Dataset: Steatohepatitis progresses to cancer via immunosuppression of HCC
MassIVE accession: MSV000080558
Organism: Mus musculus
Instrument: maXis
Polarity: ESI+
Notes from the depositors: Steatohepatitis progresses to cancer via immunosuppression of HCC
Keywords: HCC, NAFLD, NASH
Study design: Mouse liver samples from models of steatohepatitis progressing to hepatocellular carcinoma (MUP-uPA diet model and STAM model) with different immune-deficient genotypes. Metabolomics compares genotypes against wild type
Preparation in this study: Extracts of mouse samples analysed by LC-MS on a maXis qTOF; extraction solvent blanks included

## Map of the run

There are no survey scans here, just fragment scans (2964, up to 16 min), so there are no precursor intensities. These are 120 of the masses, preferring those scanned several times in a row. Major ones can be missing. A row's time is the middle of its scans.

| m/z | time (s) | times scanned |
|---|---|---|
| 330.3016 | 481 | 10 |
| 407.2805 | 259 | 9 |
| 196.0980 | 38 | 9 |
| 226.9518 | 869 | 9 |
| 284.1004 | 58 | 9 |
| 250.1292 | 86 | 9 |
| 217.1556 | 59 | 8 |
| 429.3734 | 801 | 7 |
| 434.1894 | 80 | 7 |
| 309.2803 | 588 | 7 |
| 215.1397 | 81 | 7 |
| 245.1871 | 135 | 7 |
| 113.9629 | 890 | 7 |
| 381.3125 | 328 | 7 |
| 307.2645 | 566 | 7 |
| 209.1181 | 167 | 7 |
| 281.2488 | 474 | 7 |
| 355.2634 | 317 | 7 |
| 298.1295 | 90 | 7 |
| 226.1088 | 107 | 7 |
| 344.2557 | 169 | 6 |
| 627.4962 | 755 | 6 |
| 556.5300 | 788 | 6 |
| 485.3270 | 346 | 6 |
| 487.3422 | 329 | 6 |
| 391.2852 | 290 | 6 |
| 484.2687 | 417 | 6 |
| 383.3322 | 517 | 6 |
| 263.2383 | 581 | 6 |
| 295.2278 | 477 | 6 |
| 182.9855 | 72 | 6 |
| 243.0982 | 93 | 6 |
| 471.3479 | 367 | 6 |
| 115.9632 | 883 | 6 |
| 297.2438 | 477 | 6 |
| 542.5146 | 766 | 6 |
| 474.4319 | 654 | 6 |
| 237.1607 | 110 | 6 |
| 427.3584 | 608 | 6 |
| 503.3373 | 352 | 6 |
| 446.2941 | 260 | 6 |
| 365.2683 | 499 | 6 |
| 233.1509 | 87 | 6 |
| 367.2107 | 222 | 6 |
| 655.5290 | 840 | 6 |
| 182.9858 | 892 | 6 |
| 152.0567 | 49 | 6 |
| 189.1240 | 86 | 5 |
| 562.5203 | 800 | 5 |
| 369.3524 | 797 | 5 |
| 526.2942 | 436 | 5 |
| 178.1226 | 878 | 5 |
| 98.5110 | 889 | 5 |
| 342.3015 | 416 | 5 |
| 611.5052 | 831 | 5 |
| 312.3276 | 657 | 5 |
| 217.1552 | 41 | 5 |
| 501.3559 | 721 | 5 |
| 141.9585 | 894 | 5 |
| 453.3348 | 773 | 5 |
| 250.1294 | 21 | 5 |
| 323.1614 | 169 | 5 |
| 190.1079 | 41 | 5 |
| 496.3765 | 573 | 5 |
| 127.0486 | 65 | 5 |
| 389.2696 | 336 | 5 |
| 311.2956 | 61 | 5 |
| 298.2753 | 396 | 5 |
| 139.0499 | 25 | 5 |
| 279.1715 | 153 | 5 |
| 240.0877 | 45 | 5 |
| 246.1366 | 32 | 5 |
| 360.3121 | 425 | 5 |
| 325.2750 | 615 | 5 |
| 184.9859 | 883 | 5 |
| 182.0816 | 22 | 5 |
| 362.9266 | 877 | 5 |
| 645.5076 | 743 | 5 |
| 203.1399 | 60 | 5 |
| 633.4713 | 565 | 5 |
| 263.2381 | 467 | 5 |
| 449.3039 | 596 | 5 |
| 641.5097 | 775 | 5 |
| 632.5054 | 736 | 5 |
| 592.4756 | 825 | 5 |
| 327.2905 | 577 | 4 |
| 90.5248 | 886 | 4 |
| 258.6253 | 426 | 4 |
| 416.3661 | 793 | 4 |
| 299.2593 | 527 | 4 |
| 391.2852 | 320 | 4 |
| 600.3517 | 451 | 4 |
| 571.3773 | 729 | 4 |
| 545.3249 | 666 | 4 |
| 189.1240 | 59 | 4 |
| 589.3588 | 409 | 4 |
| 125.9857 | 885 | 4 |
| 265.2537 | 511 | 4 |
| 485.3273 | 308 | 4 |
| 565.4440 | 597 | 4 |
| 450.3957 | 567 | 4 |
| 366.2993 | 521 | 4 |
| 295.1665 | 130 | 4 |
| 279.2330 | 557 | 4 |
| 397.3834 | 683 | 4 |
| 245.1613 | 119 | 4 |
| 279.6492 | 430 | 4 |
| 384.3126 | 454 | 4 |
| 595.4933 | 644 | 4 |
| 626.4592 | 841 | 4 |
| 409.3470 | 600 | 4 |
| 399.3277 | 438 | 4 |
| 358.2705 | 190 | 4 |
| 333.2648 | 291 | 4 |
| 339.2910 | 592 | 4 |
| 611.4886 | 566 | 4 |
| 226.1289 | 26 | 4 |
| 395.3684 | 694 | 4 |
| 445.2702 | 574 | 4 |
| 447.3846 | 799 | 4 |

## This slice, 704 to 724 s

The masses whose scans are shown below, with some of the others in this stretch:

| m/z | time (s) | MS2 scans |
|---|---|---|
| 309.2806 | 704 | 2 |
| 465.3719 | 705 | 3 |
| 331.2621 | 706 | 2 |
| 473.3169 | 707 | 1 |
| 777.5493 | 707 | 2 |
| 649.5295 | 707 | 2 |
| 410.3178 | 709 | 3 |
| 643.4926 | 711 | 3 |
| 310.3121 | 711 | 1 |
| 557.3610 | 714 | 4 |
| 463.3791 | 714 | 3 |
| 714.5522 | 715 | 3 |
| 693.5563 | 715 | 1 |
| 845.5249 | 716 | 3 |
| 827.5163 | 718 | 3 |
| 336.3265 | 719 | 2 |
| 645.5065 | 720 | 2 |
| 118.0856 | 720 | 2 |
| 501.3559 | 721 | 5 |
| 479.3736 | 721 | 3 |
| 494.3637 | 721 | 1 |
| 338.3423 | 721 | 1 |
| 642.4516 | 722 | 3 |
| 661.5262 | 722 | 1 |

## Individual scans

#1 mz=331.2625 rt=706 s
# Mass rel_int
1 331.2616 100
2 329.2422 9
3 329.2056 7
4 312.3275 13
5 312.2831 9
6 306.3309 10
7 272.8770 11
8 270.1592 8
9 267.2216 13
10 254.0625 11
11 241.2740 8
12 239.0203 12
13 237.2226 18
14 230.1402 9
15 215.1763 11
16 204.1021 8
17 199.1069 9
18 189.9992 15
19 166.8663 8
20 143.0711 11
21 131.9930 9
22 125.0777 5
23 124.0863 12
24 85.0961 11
Tentative composition C22H35O2+. This scan alone may not settle the call.

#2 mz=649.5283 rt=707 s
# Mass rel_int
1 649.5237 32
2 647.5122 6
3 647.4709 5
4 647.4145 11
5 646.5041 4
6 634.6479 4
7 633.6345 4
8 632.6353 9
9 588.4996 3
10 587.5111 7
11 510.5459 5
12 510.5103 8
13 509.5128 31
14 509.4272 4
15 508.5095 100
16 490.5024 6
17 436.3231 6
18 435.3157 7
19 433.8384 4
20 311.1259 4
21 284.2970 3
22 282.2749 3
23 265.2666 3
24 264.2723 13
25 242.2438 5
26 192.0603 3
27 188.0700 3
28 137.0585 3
Likely the lipid PE-Cer 33:0;O2 (C35H73N2O6P, [M+H]+). Estimated probability 0.75.
Annotated peaks: 649.5237 precursor; 508.5095 C33H66NO2+

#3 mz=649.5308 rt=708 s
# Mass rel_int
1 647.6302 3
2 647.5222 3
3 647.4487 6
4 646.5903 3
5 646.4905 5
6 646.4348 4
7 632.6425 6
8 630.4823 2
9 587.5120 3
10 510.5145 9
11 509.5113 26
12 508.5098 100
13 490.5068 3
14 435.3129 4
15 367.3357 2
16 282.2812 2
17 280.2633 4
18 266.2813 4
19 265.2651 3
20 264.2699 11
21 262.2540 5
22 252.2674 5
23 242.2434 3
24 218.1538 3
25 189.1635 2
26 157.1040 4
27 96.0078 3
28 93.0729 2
Likely the lipid PE-Cer 33:0;O2 (C35H73N2O6P, [M+H]+). Estimated probability 0.75.
Annotated peaks: 508.5098 C33H66NO2+; 262.2540 C18H32N+; 252.2674 C17H34N+

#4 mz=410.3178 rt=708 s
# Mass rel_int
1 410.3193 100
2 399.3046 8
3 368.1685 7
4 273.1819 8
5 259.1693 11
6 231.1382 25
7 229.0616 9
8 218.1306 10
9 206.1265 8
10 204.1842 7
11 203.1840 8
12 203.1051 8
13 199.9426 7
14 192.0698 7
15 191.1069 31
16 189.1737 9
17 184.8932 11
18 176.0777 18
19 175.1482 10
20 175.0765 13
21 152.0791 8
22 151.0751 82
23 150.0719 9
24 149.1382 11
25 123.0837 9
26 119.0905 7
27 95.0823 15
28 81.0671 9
Ranked ion formulas (unconfirmed): C24H45NO2P+, score 0.09. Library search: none.

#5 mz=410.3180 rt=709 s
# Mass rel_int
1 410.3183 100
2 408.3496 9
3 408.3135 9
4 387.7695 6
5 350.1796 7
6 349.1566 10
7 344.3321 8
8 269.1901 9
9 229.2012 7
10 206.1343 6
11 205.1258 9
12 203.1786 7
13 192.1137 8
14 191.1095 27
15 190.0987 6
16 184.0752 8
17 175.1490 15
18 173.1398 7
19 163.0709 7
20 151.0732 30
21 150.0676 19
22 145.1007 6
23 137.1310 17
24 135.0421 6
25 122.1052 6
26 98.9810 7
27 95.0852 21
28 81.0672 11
Small ions: 145.1007 C11H13+, 95.0852 C7H11+. Formula: undetermined. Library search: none.

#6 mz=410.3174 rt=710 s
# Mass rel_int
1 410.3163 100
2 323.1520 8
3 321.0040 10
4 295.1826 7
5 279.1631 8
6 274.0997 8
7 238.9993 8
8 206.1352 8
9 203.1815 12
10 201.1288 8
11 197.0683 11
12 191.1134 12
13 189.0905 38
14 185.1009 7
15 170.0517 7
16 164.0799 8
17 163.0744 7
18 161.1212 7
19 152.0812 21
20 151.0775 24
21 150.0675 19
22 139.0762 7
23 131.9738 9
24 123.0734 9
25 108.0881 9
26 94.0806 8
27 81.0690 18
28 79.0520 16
Small ions: 152.0812 C7H10N3O+, 81.0690 C6H9+. Formula: undetermined. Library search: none.

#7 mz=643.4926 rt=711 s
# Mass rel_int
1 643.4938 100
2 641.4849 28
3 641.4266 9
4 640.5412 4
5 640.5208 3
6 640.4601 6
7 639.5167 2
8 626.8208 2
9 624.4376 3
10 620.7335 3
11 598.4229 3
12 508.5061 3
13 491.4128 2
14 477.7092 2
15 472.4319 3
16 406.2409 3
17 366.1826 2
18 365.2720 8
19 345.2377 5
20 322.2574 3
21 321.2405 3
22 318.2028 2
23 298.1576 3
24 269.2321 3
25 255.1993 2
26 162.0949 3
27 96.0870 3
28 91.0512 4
Tentative composition C38H68NaO6+.

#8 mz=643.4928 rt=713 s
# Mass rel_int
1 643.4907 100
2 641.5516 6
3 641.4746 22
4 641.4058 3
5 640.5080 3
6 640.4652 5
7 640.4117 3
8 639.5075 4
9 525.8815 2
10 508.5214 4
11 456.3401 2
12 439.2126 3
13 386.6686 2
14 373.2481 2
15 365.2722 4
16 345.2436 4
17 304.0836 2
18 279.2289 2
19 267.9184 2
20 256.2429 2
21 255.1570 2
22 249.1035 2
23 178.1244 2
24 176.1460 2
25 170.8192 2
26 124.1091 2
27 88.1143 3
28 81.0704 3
Tentative composition C38H68NaO6+.

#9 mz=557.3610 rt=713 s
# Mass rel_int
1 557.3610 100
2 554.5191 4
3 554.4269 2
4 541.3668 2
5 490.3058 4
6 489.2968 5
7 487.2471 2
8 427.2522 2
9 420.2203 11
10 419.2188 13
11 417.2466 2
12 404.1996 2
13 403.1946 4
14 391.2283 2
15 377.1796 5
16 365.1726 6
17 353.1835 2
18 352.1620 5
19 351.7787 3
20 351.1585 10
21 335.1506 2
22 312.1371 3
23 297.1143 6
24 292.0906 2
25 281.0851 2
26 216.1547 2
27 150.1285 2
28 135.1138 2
Mass differences fit C5H8 to 489.2968. Small ions: 150.1285 C10H16N+. Formula: undetermined. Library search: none.

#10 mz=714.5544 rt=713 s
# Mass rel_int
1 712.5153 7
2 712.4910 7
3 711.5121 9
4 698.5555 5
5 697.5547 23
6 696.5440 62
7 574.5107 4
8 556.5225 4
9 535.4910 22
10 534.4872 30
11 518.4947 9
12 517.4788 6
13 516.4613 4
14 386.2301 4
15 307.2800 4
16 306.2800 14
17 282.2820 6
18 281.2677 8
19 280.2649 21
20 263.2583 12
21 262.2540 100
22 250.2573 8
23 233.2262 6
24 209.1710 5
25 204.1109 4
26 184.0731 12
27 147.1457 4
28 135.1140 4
A weak lead: HexCer 34:2;O3, C40H75NO9, [M+H]+. Estimated probability 0.57.
Annotated peaks: 696.5440 C40H74NO8+; 534.4872 C34H64NO3+; 518.4947 C34H64NO2+; 517.4788 C38H61+; 516.4613 C30H62NO5+; 306.2800 C20H36NO+; 262.2540 C18H32N+; 233.2262 C17H29+

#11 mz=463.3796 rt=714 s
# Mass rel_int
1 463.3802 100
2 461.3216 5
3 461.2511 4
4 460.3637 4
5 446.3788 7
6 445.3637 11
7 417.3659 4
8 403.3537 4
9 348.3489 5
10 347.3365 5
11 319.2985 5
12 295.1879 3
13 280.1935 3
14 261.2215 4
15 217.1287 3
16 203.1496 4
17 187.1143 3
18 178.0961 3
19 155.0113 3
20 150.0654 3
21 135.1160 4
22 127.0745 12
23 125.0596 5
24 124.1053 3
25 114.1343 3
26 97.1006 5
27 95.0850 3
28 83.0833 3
Tentative composition C29H51O4+.

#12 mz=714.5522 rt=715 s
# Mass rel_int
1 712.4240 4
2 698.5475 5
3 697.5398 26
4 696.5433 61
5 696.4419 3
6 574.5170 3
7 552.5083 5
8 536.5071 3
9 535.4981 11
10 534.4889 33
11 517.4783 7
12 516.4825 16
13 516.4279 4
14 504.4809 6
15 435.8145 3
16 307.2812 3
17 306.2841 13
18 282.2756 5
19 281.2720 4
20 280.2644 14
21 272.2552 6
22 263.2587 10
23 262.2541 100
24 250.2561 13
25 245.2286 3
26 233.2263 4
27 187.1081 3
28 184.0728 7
A weak lead: HexCer 34:2;O3, C40H75NO9, [M+H]+. Estimated probability 0.50.
Annotated peaks: 696.5433 C40H74NO8+; 534.4889 C34H64NO3+; 517.4783 C38H61+; 280.2644 C18H34NO+; 262.2541 C18H32N+

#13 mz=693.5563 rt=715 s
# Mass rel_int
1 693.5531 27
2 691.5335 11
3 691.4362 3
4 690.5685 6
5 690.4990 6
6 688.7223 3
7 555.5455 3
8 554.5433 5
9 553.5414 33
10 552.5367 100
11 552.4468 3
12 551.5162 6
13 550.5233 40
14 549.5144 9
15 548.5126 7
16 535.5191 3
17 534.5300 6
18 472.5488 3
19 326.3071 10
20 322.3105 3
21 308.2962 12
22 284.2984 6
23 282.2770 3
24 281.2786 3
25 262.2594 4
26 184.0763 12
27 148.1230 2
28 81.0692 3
Ion formula C37H78N2O7P+; adduct and structure open. Estimated probability 0.98.
Annotated peaks: 693.5531 precursor; 552.5367 C35H70NO3+; 551.5162 C34H67N2O3+; 308.2962 C20H38NO+; 184.0763 C12H10NO+

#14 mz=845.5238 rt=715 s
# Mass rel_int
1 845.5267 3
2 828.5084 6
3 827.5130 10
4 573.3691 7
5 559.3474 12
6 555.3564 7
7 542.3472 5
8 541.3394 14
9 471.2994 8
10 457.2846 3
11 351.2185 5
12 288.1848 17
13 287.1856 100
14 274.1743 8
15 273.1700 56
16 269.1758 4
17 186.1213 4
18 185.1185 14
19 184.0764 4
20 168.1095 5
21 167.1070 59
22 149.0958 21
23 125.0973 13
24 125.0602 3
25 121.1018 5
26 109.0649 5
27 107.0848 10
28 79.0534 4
Small ions: 109.0649 C7H9O+, 107.0848 C8H11+. Formula: undetermined. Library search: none.

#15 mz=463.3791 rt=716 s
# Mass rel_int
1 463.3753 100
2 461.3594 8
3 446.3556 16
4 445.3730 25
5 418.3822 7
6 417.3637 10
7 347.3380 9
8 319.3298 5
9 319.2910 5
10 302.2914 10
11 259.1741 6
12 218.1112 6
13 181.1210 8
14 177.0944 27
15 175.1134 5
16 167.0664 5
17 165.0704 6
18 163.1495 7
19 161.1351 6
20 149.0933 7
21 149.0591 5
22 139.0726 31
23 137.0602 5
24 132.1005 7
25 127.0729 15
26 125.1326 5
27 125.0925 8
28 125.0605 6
Ion formula C29H51O4+; adduct and structure open. This scan alone may not settle the call.

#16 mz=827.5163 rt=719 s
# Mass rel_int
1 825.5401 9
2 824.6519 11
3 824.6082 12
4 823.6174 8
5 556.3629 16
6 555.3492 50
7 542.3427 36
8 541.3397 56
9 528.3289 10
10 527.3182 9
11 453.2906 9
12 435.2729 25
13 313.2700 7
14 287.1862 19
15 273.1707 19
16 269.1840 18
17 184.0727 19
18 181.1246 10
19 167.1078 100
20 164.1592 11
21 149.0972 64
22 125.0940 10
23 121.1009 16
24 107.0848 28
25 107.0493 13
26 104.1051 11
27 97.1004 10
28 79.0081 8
Small ions: 121.1009 C9H13+, 107.0848 C8H11+, 107.0493 C7H7O+, 97.1004 C7H13+. Formula: undetermined. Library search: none.

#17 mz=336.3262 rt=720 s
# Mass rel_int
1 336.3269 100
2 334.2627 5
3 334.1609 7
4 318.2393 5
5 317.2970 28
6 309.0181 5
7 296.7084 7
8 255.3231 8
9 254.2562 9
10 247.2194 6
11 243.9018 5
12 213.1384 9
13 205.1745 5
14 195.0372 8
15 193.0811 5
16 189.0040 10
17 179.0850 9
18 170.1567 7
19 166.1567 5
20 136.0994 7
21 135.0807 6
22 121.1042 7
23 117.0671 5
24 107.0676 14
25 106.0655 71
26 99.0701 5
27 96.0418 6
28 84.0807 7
Small ions: 135.0807 C9H11O+, 106.0655 C7H8N+, 84.0807 C5H10N+. Formula: undetermined. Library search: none.

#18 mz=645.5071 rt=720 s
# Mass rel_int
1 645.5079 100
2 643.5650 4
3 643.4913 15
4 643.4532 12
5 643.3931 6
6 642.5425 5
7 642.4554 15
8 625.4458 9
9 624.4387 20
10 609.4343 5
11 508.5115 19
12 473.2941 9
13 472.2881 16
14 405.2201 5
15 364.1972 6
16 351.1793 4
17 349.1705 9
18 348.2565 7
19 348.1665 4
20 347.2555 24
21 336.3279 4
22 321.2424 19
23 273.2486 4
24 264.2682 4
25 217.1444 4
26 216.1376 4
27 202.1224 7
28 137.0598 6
Tentative composition C38H70NaO6+. This scan alone may not settle the call.

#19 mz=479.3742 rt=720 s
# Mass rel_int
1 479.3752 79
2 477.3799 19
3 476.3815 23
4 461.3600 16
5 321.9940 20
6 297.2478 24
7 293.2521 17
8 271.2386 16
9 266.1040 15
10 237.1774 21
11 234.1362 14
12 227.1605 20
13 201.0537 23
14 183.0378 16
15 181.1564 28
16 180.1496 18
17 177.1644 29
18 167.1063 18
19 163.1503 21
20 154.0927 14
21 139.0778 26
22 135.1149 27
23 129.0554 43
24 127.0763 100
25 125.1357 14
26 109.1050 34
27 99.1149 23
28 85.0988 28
Tentative composition C29H51O5+. Much of the strong signal is not assigned to this ion.

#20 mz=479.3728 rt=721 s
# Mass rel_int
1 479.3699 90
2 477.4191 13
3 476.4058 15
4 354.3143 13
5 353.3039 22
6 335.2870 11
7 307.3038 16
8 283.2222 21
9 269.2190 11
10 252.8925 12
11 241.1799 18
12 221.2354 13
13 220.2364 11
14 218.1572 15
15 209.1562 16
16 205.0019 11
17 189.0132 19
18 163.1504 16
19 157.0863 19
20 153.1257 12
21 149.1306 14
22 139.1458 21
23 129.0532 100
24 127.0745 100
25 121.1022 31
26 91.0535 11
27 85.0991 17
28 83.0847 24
Small ions: 157.0863 C8H13O3+, 91.0535 C7H7+, 83.0847 C6H11+. Formula: undetermined. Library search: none.

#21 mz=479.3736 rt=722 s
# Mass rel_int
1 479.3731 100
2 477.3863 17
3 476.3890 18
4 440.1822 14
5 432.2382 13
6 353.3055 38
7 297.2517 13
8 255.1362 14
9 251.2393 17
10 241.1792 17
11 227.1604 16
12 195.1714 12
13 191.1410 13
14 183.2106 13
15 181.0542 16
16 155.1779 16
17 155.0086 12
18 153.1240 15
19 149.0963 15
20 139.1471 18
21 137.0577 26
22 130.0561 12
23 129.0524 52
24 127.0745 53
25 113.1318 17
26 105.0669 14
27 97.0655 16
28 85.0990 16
Small ions: 149.0963 C10H13O+, 113.1318 C8H17+, 97.0655 C6H9O+. Formula: undetermined. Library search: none.

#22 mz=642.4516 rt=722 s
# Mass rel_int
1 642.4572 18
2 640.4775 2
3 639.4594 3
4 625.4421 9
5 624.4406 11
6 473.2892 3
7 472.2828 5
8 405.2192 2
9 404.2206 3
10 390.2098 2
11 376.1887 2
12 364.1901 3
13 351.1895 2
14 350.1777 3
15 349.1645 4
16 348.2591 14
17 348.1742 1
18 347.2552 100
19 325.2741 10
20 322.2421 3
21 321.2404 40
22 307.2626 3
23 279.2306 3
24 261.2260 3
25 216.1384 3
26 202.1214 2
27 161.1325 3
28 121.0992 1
Mass differences fit H2O to 624.4406. Ranked ion formulas (unconfirmed): C34H64N3O6S+, score 0.34. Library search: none.

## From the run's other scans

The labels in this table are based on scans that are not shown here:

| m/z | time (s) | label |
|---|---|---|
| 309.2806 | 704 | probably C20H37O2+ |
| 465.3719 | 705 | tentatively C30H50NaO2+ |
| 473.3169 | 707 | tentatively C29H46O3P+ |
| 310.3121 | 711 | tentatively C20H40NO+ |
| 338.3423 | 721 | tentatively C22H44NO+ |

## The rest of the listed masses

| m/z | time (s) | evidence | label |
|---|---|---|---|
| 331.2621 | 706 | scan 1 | tentatively C22H35O2+ |
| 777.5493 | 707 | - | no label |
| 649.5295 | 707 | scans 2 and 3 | likely PE-Cer 33:0;O2, C35H73N2O6P [M+H]+ |
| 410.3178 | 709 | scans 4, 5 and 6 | no label |
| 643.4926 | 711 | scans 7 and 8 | tentatively C38H68NaO6+ |
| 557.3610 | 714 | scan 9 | no label |
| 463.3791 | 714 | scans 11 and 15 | tentatively C29H51O4+ |
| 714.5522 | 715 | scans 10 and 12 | tentatively HexCer 34:2;O3, C40H75NO9 [M+H]+ |
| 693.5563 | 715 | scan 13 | C37H78N2O7P+ |
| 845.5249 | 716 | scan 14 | no label |
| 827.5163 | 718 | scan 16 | no label |
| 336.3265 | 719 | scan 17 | no label |
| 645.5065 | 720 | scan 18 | tentatively C38H70NaO6+ |
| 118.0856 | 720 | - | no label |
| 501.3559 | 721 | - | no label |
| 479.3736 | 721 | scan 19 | tentatively C29H51O5+ (the spectrum may be mixed) |
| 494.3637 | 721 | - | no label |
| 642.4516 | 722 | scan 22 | no label |
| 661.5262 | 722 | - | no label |